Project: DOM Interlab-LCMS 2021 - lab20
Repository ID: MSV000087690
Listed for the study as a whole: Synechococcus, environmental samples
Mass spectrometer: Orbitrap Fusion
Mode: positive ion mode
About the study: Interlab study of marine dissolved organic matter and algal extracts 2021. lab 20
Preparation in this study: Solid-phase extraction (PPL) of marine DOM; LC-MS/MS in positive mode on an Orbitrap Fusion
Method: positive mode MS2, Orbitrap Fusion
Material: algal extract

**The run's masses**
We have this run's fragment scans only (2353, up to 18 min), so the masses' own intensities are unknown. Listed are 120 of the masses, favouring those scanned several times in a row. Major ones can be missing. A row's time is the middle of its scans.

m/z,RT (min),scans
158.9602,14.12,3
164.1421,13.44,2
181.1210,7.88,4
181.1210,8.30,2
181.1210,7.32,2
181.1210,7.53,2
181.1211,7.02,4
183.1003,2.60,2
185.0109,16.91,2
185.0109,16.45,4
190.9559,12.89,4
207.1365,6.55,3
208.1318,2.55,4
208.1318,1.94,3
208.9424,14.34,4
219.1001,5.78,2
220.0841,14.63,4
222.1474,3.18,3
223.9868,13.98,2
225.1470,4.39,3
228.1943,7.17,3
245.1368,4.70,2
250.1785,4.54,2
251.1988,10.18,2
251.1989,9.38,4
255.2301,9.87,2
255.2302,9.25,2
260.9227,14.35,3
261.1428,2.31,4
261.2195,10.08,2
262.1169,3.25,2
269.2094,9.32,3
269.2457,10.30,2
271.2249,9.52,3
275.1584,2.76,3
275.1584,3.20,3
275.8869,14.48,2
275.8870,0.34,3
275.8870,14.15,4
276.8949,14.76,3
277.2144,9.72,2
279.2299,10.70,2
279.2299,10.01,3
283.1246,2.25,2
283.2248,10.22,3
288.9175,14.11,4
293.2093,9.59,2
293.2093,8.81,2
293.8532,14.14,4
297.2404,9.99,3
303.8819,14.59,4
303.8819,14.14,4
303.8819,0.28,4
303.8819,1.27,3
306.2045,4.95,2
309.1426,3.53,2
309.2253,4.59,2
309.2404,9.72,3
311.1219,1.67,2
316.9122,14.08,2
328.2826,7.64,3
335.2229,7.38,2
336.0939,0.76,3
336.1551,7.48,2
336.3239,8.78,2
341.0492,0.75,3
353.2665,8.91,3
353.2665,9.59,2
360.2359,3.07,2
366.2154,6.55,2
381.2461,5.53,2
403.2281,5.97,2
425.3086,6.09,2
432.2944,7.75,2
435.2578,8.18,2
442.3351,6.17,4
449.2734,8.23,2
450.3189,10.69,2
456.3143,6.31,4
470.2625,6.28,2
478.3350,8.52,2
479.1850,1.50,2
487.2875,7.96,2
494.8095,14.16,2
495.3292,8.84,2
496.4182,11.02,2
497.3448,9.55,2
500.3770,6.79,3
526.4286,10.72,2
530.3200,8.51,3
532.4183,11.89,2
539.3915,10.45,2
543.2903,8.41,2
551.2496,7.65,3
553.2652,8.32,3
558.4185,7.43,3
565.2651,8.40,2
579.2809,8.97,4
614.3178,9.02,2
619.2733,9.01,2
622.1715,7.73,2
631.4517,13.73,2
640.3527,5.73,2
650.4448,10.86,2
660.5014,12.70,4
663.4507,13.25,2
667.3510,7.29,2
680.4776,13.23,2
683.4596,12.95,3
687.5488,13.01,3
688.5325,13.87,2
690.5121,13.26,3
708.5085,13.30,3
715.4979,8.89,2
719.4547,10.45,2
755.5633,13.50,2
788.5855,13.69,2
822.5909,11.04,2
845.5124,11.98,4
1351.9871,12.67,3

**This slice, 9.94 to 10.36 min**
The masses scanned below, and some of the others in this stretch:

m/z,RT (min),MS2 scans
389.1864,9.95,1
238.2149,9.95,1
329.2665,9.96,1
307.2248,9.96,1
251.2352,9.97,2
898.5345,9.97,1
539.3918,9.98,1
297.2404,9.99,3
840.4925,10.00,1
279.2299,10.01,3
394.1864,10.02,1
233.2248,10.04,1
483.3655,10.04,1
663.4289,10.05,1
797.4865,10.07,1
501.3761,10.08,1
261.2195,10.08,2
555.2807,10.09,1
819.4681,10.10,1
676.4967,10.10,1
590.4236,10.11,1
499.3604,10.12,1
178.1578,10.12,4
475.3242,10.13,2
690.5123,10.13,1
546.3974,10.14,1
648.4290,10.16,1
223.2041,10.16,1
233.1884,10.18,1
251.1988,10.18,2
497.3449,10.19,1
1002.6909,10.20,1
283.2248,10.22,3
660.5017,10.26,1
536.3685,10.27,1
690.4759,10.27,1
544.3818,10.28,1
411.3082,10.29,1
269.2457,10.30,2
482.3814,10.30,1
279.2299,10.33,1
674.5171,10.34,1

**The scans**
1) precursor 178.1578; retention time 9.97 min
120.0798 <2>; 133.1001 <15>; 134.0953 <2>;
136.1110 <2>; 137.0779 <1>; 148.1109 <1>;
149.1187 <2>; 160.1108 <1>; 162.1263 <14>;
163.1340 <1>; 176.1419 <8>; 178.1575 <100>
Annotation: C12H20N+; most likely C12H19N as [M+H]+. No structure assigned.
Ranked candidates for C12H19N [M+H]+: 2,6-Diisopropylaniline, CC(C)c1cccc(C(C)C)c1N 0.31; none of these 0.69
Peak assignments: 178.1575 = C12H20N+ (precursor); 162.1263 = C11H16N+; 149.1187 = C10H15N+•; 148.1109 = C10H14N+; 136.1110 = C9H14N+; 134.0953 = C9H12N+; 133.1001 = C10H13+; 120.0798 = C8H10N+

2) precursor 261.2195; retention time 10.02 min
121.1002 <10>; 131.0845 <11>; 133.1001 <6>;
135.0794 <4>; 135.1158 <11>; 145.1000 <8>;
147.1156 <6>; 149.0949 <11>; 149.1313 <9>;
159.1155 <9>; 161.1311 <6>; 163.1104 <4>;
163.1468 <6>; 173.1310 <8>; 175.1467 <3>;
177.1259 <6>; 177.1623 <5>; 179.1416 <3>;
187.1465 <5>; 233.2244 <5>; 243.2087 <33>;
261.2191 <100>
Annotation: Composition C18H29O+; not identified further. Likely class: Fatty Acyls.
Peak assignments: 261.2191 = C18H29O+ (precursor); 243.2087 = C18H27+; 233.2244 = C17H29+; 187.1465 = C14H19+; 179.1416 = C12H19O+; 177.1623 = C13H21+; 177.1259 = C12H17O+; 175.1467 = C13H19+; 173.1310 = C13H17+; 163.1468 = C12H19+; 163.1104 = C11H15O+; 161.1311 = C12H17+; 159.1155 = C12H15+; 149.1313 = C11H17+; 149.0949 = C10H13O+; 147.1156 = C11H15+; 145.1000 = C11H13+; 135.1158 = C10H15+; 135.0794 = C9H11O+; 133.1001 = C10H13+; 131.0845 = C10H11+; 121.1002 = C9H13+

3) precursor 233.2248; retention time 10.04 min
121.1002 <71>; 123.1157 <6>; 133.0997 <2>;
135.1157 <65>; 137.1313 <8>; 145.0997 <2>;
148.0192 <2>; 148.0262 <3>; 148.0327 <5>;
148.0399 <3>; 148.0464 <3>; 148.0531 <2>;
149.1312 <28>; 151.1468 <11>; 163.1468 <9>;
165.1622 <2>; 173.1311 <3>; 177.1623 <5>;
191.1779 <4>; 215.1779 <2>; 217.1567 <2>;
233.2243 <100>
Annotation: Composition C17H29+; not identified further.
Ranked candidates for C17H30O [M+H-H2O]+: heptadeca-7,9,12-trien-6-ol, CCCCC=CCC=CC=CC(O)CCCCC 0.13; C=CCCCCCC(O)C=CC=CCCCCC (in silico) 0.04; none of these 0.83
Peak assignments: 233.2243 = C17H29+ (precursor); 191.1779 = C14H23+; 177.1623 = C13H21+; 163.1468 = C12H19+; 151.1468 = C11H19+; 149.1312 = C11H17+; 137.1313 = C10H17+; 135.1157 = C10H15+; 123.1157 = C9H15+; 121.1002 = C9H13+

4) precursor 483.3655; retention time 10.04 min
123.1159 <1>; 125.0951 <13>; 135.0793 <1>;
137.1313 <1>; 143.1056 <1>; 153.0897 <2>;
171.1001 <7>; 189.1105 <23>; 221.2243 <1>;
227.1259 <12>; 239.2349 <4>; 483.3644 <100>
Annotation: Ranked ion formulas (unconfirmed): C28H51O6+, score 0.67. The first would be C28H50O6 as [M+H]+. Under C28H51O6+: assigned product ions: 239.2349 C16H31O+, 227.1259 C12H19O4+, 189.1105 C9H17O4+, 171.1001 C9H15O3+, 153.0897 C9H13O2+, 143.1056 C8H15O2+, 135.0793 C9H11O+, 125.0951 C8H13O+. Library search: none.

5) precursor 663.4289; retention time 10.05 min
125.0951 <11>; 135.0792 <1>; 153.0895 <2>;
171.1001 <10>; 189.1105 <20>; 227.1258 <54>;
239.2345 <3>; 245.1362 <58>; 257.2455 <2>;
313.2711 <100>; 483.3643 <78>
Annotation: C34H63O12+; most likely C34H62O12 as [M+H]+. No structure assigned.
Peak assignments: 483.3643 = C28H51O6+; 313.2711 = C19H37O3+; 245.1362 = C12H21O5+; 227.1258 = C12H19O4+; 189.1105 = C9H17O4+; 171.1001 = C9H15O3+; 125.0951 = C8H13O+

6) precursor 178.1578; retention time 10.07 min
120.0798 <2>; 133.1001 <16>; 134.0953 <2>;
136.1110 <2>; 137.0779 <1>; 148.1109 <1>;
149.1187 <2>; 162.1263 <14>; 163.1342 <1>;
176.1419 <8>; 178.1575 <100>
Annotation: C12H20N+; most likely C12H19N as [M+H]+. No structure assigned. Likely class: Benzene and substituted derivatives.
Ranked candidates for C12H19N [M+H]+: 2,6-Diisopropylaniline, CC(C)c1cccc(C(C)C)c1N 0.31; none of these 0.69
Peak assignments: 178.1575 = C12H20N+ (precursor); 162.1263 = C11H16N+; 149.1187 = C10H15N+•; 148.1109 = C10H14N+; 136.1110 = C9H14N+; 134.0953 = C9H12N+; 133.1001 = C10H13+; 120.0798 = C8H10N+

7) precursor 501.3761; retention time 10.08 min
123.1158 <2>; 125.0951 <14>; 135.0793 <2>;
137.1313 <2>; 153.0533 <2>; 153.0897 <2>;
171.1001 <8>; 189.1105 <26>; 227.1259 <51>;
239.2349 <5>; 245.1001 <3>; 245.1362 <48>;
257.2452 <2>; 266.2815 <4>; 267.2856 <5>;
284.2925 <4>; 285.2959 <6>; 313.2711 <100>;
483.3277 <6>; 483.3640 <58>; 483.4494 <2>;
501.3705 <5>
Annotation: Best ion formula, uncertain: C28H53O7+.
Peak assignments: 501.3705 = C28H53O7+ (precursor); 483.3640 = C28H51O6+; 313.2711 = C19H37O3+; 245.1362 = C12H21O5+; 239.2349 = C16H31O+; 227.1259 = C12H19O4+; 189.1105 = C9H17O4+; 171.1001 = C9H15O3+; 125.0951 = C8H13O+

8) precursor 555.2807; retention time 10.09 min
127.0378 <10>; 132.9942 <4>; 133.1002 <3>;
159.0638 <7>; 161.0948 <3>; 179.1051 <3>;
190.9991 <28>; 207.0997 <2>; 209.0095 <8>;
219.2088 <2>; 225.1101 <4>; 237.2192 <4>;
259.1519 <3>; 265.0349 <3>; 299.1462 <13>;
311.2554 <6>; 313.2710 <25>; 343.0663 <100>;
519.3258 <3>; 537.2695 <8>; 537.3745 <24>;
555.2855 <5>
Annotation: By mass alone: 159.0638 C7H11O4+, 127.0378 C6H7O3+. Ranked ion formulas (unconfirmed): C25H47O11S+, score 0.18. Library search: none.

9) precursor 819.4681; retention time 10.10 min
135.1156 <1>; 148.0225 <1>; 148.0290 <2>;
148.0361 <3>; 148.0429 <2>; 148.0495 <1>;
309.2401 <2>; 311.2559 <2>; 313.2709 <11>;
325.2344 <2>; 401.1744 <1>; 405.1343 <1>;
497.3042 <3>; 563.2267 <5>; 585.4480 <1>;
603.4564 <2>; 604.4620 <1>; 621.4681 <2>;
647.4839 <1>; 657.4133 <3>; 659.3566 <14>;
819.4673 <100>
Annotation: By mass alone: 135.1156 C10H15+. No confident formula. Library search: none.

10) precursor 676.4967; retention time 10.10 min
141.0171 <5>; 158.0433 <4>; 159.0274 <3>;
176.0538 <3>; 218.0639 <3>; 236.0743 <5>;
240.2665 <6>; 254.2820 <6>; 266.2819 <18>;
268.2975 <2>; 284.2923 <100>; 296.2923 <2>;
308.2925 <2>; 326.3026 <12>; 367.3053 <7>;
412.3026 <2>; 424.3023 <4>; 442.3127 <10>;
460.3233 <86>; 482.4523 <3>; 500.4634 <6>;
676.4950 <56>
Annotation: C36H70NO10+; most likely C36H69NO10 as [M+H]+. No structure assigned.
Peak assignments: 676.4950 = C36H70NO10+ (precursor); 500.4634 = C30H62NO4+; 460.3233 = C24H46NO7+; 442.3127 = C24H44NO6+; 326.3026 = C20H40NO2+; 284.2923 = C18H38NO+; 266.2819 = C18H36N+; 254.2820 = C17H36N+; 240.2665 = C16H34N+; 236.0743 = C8H14NO7+; 141.0171 = C6H5O4+

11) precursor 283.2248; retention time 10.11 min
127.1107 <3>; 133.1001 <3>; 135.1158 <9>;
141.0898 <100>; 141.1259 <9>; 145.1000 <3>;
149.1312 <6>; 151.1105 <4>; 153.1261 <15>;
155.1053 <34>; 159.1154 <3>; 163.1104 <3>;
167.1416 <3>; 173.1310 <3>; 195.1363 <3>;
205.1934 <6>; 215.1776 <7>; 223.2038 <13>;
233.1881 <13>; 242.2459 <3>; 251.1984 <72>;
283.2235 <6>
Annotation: Tentatively the lipid FA 16:2;O methyl ester (C17H30O3, [M+H]+).
Peak assignments: 283.2235 = C17H31O3+ (precursor); 251.1984 = C16H27O2+; 233.1881 = C16H25O+; 223.2038 = C15H27O+; 215.1776 = C16H23+; 205.1934 = C15H25+; 155.1053 = C9H15O2+; 153.1261 = C10H17O+; 151.1105 = C10H15O+; 149.1312 = C11H17+; 141.1259 = C9H17O+; 141.0898 = C8H13O2+; 135.1158 = C10H15+

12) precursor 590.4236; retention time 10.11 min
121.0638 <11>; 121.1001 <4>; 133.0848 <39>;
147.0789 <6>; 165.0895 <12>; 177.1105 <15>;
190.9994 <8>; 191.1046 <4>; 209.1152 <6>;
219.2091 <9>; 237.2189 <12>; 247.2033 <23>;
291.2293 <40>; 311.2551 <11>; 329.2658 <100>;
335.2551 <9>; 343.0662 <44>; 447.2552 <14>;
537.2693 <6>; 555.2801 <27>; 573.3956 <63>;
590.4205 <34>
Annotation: [M+NH4]+ of C31H56O9; a weak lead is CCCCCCCCCc1ccc(OCCOCCOCCOCCOCCOCCOCCOCCO)cc1 or something close to it.
Ranked candidates for C31H56O9 [M+NH4]+: CCCCCCCCCc1ccc(OCCOCCOCCOCCOCCOCCOCCOCCO)cc1 0.23; none of these 0.77
Peak assignments: 590.4205 = C31H60NO9+ (precursor); 573.3956 = C31H57O9+; 447.2552 = C22H39O9+; 329.2658 = C19H37O4+; 311.2551 = C19H35O3+; 291.2293 = C19H31O2+; 247.2033 = C17H27O+; 237.2189 = C16H29O+; 219.2091 = C16H27+; 209.1152 = C12H17O3+; 165.0895 = C10H13O2+; 147.0789 = C10H11O+; 121.1001 = C9H13+; 121.0638 = C8H9O+

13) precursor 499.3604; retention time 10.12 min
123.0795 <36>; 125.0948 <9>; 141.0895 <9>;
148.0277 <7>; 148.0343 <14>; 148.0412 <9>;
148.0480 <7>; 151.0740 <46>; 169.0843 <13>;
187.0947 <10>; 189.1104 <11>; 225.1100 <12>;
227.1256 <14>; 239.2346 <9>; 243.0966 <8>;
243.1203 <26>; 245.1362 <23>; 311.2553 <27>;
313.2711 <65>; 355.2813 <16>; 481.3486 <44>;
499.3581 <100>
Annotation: Formula C28H50O7 ([M+H]+), rings plus double bonds: 4. No structure assigned.
Peak assignments: 499.3581 = C28H51O7+ (precursor); 481.3486 = C28H49O6+; 355.2813 = C21H39O4+; 313.2711 = C19H37O3+; 311.2553 = C19H35O3+; 245.1362 = C12H21O5+; 243.1203 = C12H19O5+; 239.2346 = C16H31O+; 227.1256 = C12H19O4+; 225.1100 = C12H17O4+; 189.1104 = C9H17O4+; 187.0947 = C9H15O4+; 169.0843 = C9H13O3+; 151.0740 = C9H11O2+; 141.0895 = C8H13O2+; 125.0948 = C8H13O+; 123.0795 = C8H11O+

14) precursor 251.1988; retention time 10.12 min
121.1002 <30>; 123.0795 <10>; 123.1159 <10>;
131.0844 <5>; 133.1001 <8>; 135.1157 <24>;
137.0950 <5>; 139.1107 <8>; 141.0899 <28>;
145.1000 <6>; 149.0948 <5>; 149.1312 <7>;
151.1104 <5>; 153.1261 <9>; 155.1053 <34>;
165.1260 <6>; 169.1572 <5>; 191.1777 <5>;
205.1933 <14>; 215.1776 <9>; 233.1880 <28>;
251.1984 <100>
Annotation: Composition C16H27O2+; not identified further.
Peak assignments: 251.1984 = C16H27O2+ (precursor); 233.1880 = C16H25O+; 215.1776 = C16H23+; 205.1933 = C15H25+; 191.1777 = C14H23+; 169.1572 = C11H21O+; 165.1260 = C11H17O+; 155.1053 = C9H15O2+; 153.1261 = C10H17O+; 151.1104 = C10H15O+; 149.1312 = C11H17+; 149.0948 = C10H13O+; 141.0899 = C8H13O2+; 139.1107 = C9H15O+; 137.0950 = C9H13O+; 135.1157 = C10H15+; 133.1001 = C10H13+; 131.0844 = C10H11+; 123.1159 = C9H15+; 123.0795 = C8H11O+; 121.1002 = C9H13+

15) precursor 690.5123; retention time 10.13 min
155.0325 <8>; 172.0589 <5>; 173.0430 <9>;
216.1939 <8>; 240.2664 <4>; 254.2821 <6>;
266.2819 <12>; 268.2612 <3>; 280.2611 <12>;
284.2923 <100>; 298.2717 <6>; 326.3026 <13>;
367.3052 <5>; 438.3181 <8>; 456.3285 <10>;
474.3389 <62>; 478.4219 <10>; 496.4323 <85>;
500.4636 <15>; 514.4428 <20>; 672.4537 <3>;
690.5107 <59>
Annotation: By mass alone: 173.0430 C7H9O5+, 172.0589 C7H10NO4+, 155.0325 C7H7O4+. Ranked ion formulas (unconfirmed): C37H72NO10+, score 0.11. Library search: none.

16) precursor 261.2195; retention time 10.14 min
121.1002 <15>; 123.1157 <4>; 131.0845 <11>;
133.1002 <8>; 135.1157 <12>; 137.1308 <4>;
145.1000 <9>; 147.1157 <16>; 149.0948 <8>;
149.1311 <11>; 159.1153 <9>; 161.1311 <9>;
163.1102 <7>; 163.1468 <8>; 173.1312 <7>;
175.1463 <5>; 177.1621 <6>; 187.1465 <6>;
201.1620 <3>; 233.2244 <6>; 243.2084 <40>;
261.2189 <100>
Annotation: Composition C18H29O+; not identified further.
Peak assignments: 261.2189 = C18H29O+ (precursor); 243.2084 = C18H27+; 233.2244 = C17H29+; 201.1620 = C15H21+; 187.1465 = C14H19+; 177.1621 = C13H21+; 175.1463 = C13H19+; 173.1312 = C13H17+; 163.1468 = C12H19+; 163.1102 = C11H15O+; 161.1311 = C12H17+; 159.1153 = C12H15+; 149.1311 = C11H17+; 149.0948 = C10H13O+; 147.1157 = C11H15+; 145.1000 = C11H13+; 137.1308 = C10H17+; 135.1157 = C10H15+; 133.1002 = C10H13+; 131.0845 = C10H11+; 123.1157 = C9H15+; 121.1002 = C9H13+

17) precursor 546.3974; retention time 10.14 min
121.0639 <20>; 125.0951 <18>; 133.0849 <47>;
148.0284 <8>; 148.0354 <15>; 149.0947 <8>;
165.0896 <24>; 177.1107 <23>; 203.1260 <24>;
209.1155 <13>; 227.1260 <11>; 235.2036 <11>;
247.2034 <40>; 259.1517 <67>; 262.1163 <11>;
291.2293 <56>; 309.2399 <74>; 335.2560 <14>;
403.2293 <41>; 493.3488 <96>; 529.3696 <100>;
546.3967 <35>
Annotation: C29H56NO8+; most likely C29H52O8 as [M+NH4]+. No structure assigned. This scan alone may not settle the call.
Ranked candidates for C29H52O8 [M+NH4]+: CCCCCCC(C)(C)c1ccc(OCCOCCOCCOCCOCCOCCOCCO)cc1 0.25; CCCCCCCCCc1ccc(OCCOCCOCCOCCOCCOCCOCCO)cc1 0.12; CCC(C)CCC(CC)c1ccc(OCCOCCOCCOCCOCCOCCOCCO)cc1 0.04; CC(C)CCCCCCc1ccc(OCCOCCOCCOCCOCCOCCOCCO)cc1 0.03; none of these 0.56
Peak assignments: 546.3967 = C29H56NO8+ (precursor); 529.3696 = C29H53O8+; 493.3488 = C29H49O6+; 403.2293 = C20H35O8+; 309.2399 = C19H33O3+; 291.2293 = C19H31O2+; 259.1517 = C13H23O5+; 247.2034 = C17H27O+; 235.2036 = C16H27O+; 227.1260 = C12H19O4+; 209.1155 = C12H17O3+; 203.1260 = C10H19O4+; 165.0896 = C10H13O2+; 149.0947 = C10H13O+; 125.0951 = C8H13O+; 121.0639 = C8H9O+

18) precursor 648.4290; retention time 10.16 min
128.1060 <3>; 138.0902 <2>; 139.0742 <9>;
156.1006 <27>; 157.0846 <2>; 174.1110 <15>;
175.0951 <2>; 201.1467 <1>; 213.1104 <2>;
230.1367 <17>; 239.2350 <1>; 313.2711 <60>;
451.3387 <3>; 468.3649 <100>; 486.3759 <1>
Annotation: Precursor loses C6H12O6 to 468.3649. By mass alone: 174.1110 C8H16NO3+, 156.1006 C8H14NO2+, 139.0742 C8H11O2+. Ranked ion formulas (unconfirmed): C33H62NO11+, score 0.14. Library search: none.

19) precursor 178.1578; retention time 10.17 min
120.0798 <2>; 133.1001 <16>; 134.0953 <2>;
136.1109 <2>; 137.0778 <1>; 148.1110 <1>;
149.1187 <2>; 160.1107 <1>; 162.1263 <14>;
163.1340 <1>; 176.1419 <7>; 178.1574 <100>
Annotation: C12H20N+; most likely C12H19N as [M+H]+. No structure assigned. Likely class: Benzene and substituted derivatives.
Ranked candidates for C12H19N [M+H]+: 2,6-Diisopropylaniline, CC(C)c1cccc(C(C)C)c1N 0.31; none of these 0.69
Peak assignments: 178.1574 = C12H20N+ (precursor); 162.1263 = C11H16N+; 149.1187 = C10H15N+•; 148.1110 = C10H14N+; 136.1109 = C9H14N+; 134.0953 = C9H12N+; 133.1001 = C10H13+; 120.0798 = C8H10N+

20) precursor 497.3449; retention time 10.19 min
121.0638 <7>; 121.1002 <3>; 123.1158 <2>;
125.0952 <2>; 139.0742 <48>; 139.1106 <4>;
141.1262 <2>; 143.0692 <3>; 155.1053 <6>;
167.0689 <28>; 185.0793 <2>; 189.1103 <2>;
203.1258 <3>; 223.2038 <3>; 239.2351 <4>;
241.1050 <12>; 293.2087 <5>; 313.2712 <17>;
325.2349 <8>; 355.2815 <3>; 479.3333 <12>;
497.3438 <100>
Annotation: Precursor loses H2O to 479.3333. Ranked ion formulas (unconfirmed): C28H49O7+, score 0.77; C29H45N4O3+, score 0.23. The first would be C28H48O7 as [M+H]+. Under C28H49O7+: fragment formulas: 479.3333 C28H47O6+, 355.2815 C21H39O4+, 325.2349 C19H33O4+, 313.2712 C19H37O3+, 293.2087 C18H29O3+, 241.1050 C12H17O5+, 239.2351 C16H31O+, 223.2038 C15H27O+, 203.1258 C10H19O4+, 189.1103 C9H17O4+, 185.0793 C9H13O4+, 167.0689 C9H11O3+, 155.1053 C9H15O2+, 143.0692 C7H11O3+, 141.1262 C9H17O+, 139.1106 C9H15O+, 139.0742 C8H11O2+, 125.0952 C8H13O+, 123.1158 C9H15+, 121.1002 C9H13+, 121.0638 C8H9O+. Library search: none.

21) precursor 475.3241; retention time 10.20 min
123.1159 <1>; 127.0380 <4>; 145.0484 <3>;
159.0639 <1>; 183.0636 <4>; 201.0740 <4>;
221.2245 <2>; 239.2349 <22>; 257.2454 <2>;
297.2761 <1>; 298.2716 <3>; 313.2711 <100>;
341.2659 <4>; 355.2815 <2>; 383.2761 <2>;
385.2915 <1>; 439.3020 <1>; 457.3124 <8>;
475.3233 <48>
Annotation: Precursor loses C6H10O5 to 313.2711. Ranked ion formulas (unconfirmed): C25H47O8+, score 0.83; C26H43N4O4+, score 0.15. The first would be C25H46O8 as [M+H]+. Under C25H47O8+: assigned product ions: 457.3124 C25H45O7+, 341.2659 C20H37O4+, 313.2711 C19H37O3+, 239.2349 C16H31O+. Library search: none.

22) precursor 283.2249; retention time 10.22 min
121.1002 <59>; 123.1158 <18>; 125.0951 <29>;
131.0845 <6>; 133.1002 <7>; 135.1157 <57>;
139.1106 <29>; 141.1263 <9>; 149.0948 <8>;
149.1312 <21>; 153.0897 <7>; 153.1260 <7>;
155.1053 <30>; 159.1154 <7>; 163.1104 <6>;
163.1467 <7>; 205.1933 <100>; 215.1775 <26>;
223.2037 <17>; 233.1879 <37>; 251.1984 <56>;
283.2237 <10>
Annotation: Tentatively the lipid FA 16:2;O methyl ester (C17H30O3, [M+H]+).
Peak assignments: 283.2237 = C17H31O3+ (precursor); 251.1984 = C16H27O2+; 233.1879 = C16H25O+; 223.2037 = C15H27O+; 215.1775 = C16H23+; 205.1933 = C15H25+; 163.1467 = C12H19+; 155.1053 = C9H15O2+; 153.1260 = C10H17O+; 153.0897 = C9H13O2+; 149.1312 = C11H17+; 149.0948 = C10H13O+; 141.1263 = C9H17O+; 139.1106 = C9H15O+; 135.1157 = C10H15+; 133.1002 = C10H13+; 131.0845 = C10H11+; 125.0951 = C8H13O+; 123.1158 = C9H15+; 121.1002 = C9H13+

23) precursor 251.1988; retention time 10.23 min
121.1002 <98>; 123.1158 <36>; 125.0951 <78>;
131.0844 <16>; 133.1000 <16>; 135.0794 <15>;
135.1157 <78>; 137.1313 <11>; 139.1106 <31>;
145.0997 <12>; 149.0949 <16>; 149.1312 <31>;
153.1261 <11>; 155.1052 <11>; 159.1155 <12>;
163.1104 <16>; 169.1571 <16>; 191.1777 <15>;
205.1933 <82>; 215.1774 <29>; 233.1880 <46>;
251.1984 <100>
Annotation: Composition C16H27O2+; not identified further.
Peak assignments: 251.1984 = C16H27O2+ (precursor); 233.1880 = C16H25O+; 215.1774 = C16H23+; 205.1933 = C15H25+; 191.1777 = C14H23+; 169.1571 = C11H21O+; 163.1104 = C11H15O+; 155.1052 = C9H15O2+; 153.1261 = C10H17O+; 149.1312 = C11H17+; 149.0949 = C10H13O+; 139.1106 = C9H15O+; 137.1313 = C10H17+; 135.1157 = C10H15+; 135.0794 = C9H11O+; 133.1000 = C10H13+; 131.0844 = C10H11+; 125.0951 = C8H13O+; 123.1158 = C9H15+; 121.1002 = C9H13+

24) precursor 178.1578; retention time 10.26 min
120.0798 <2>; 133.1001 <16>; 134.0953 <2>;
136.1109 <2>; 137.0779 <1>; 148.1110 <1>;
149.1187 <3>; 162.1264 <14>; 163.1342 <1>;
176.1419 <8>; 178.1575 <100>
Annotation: C12H20N+; most likely C12H19N as [M+H]+. No structure assigned. Likely class: Benzene and substituted derivatives.
Ranked candidates for C12H19N [M+H]+: 2,6-Diisopropylaniline, CC(C)c1cccc(C(C)C)c1N 0.31; none of these 0.69
Peak assignments: 178.1575 = C12H20N+ (precursor); 162.1264 = C11H16N+; 149.1187 = C10H15N+•; 148.1110 = C10H14N+; 136.1109 = C9H14N+; 134.0953 = C9H12N+; 133.1001 = C10H13+; 120.0798 = C8H10N+

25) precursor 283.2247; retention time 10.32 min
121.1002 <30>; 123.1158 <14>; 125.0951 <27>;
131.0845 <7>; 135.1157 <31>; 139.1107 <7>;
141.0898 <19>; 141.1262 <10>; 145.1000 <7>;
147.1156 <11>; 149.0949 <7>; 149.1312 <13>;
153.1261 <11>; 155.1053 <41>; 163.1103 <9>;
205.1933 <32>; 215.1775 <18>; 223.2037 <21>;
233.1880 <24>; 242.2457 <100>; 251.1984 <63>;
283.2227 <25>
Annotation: Composition C17H31O3+; not identified further.
Peak assignments: 283.2227 = C17H31O3+ (precursor); 251.1984 = C16H27O2+; 233.1880 = C16H25O+; 223.2037 = C15H27O+; 215.1775 = C16H23+; 205.1933 = C15H25+; 155.1053 = C9H15O2+; 153.1261 = C10H17O+; 149.1312 = C11H17+; 149.0949 = C10H13O+; 147.1156 = C11H15+; 145.1000 = C11H13+; 141.1262 = C9H17O+; 141.0898 = C8H13O2+; 139.1107 = C9H15O+; 135.1157 = C10H15+; 131.0845 = C10H11+; 125.0951 = C8H13O+; 123.1158 = C9H15+; 121.1002 = C9H13+

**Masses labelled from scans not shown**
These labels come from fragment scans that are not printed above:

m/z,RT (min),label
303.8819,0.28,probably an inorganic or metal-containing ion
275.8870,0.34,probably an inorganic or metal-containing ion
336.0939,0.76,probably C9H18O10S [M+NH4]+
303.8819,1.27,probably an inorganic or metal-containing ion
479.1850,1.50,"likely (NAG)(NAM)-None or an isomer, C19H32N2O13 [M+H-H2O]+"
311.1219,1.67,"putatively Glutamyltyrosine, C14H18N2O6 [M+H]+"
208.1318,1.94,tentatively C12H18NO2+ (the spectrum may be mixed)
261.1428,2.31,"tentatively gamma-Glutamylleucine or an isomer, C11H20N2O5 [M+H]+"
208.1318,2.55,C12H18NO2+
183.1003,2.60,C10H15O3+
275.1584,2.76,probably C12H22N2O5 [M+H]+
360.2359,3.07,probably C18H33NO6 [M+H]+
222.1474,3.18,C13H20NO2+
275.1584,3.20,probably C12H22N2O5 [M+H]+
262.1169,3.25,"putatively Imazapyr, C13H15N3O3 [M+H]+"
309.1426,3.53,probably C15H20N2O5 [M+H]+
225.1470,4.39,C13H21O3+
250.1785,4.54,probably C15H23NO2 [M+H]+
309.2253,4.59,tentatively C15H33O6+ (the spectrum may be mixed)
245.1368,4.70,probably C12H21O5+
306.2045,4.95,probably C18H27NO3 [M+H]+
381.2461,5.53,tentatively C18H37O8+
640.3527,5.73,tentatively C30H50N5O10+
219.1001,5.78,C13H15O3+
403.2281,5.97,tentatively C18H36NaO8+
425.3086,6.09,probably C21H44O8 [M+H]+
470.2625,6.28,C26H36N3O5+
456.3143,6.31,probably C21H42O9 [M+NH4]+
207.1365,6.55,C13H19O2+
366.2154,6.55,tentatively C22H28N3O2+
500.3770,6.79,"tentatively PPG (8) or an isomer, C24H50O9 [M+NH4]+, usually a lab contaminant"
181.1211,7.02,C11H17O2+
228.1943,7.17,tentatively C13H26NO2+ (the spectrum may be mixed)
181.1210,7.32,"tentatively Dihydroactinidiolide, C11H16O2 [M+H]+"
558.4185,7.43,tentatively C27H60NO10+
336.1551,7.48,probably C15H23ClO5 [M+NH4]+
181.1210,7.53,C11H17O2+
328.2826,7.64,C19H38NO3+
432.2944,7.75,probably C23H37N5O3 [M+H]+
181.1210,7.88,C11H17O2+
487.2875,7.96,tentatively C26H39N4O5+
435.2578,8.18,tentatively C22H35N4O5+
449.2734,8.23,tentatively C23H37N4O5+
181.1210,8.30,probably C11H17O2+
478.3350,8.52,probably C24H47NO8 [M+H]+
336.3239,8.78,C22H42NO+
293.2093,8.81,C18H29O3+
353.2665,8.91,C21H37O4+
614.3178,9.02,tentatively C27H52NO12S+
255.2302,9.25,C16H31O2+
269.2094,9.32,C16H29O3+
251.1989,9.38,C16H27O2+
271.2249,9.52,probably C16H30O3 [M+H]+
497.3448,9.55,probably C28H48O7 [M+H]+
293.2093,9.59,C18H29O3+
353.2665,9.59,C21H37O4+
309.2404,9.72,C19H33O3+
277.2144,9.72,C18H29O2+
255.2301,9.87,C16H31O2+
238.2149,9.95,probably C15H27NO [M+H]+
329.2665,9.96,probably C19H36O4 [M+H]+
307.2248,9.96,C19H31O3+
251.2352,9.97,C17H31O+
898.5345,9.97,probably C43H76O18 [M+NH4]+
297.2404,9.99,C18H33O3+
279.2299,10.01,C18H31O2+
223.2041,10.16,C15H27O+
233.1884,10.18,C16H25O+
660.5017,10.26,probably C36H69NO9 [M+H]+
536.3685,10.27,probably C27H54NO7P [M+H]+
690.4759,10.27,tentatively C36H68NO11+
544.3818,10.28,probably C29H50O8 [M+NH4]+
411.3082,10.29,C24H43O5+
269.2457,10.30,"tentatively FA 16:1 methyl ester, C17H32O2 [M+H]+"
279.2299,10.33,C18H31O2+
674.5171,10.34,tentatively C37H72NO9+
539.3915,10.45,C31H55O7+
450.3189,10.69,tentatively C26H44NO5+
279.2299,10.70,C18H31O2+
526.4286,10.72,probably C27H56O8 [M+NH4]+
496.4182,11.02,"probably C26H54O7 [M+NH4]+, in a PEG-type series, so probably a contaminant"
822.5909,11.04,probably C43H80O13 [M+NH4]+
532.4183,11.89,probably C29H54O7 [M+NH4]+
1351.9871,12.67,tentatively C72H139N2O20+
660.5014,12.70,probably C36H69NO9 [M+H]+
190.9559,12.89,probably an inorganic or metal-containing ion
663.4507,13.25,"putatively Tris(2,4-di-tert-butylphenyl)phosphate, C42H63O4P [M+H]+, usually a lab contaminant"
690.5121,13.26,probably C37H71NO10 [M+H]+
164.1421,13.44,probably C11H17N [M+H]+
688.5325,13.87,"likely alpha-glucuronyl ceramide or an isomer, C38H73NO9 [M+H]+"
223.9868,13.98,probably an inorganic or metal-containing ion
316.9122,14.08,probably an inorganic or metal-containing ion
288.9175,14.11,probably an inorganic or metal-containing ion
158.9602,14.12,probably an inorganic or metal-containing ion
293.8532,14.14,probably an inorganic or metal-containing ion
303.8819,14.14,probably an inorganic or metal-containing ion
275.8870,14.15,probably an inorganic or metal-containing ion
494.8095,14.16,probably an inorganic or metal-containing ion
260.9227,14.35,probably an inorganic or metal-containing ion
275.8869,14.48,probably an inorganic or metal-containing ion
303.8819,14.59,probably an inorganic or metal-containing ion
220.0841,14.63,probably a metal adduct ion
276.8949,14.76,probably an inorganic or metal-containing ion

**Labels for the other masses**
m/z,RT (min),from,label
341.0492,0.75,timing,probably [M+Na]+ of the molecule that gives 336.0939 (C9H18O10S)
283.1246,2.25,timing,probably [M+Na]+ of the molecule that gives 261.1428 (tentatively gamma-Glutamylleucine or an isomer)
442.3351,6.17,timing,probably [M+NH4]+ of the molecule that gives 425.3086 (C21H44O8)
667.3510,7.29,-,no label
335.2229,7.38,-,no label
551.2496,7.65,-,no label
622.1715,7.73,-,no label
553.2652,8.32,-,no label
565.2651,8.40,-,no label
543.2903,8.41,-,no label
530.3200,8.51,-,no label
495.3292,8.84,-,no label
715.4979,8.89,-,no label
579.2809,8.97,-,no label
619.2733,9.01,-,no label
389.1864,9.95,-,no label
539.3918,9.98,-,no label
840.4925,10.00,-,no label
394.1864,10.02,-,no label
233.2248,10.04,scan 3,C17H29+
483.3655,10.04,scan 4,no label
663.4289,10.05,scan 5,probably C34H62O12 [M+H]+
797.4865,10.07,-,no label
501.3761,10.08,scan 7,tentatively C28H53O7+
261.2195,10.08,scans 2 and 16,C18H29O+
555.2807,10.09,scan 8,no label
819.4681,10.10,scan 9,no label
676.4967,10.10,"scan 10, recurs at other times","probably C36H69NO10 [M+H]+ (perhaps background, or a peak's tail)"
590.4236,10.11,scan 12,"tentatively CCCCCCCCCc1ccc(OCCOCCOCCOCCOCCOCCOCCOCCO)cc1 or an isomer, C31H56O9 [M+NH4]+, usually a lab contaminant"
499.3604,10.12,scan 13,probably C28H50O7 [M+H]+
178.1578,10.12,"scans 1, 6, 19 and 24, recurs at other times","probably C12H19N [M+H]+ (perhaps background, or a peak's tail)"
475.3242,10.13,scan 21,no label
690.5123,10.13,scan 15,no label
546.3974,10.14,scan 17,probably C29H52O8 [M+NH4]+
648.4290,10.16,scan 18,no label
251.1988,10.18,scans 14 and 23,C16H27O2+
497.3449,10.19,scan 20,no label
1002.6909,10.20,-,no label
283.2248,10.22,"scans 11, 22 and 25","tentatively FA 16:2;O methyl ester, C17H30O3 [M+H]+"
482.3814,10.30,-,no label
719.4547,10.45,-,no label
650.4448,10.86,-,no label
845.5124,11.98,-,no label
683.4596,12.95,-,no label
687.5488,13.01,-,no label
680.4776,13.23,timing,"probably [M+NH4]+ of the molecule that gives 663.4507 (putatively Tris(2,4-di-tert-butylphenyl)phosphate), usually a lab contaminant"
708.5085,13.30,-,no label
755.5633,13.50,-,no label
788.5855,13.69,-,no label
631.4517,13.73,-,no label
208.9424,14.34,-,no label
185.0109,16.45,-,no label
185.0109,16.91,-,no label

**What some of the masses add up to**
- At 0.76 min, 2 masses probably come from one molecule, C9H18O10S: 336.0939 [M+NH4]+ and 341.0492 [M+Na]+.
- At 2.31 min, 2 masses probably come from one molecule, tentatively gamma-Glutamylleucine or an isomer (C11H20N2O5): 261.1428 [M+H]+ and 283.1246 [M+Na]+.
- At 6.09 min, 2 masses probably come from one molecule, C21H44O8: 425.3086 [M+H]+ and 442.3351 [M+NH4]+.
- At 13.25 min, 2 masses probably come from one molecule, putatively Tris(2,4-di-tert-butylphenyl)phosphate (C42H63O4P), usually a lab contaminant: 663.4507 [M+H]+ and 680.4776 [M+NH4]+.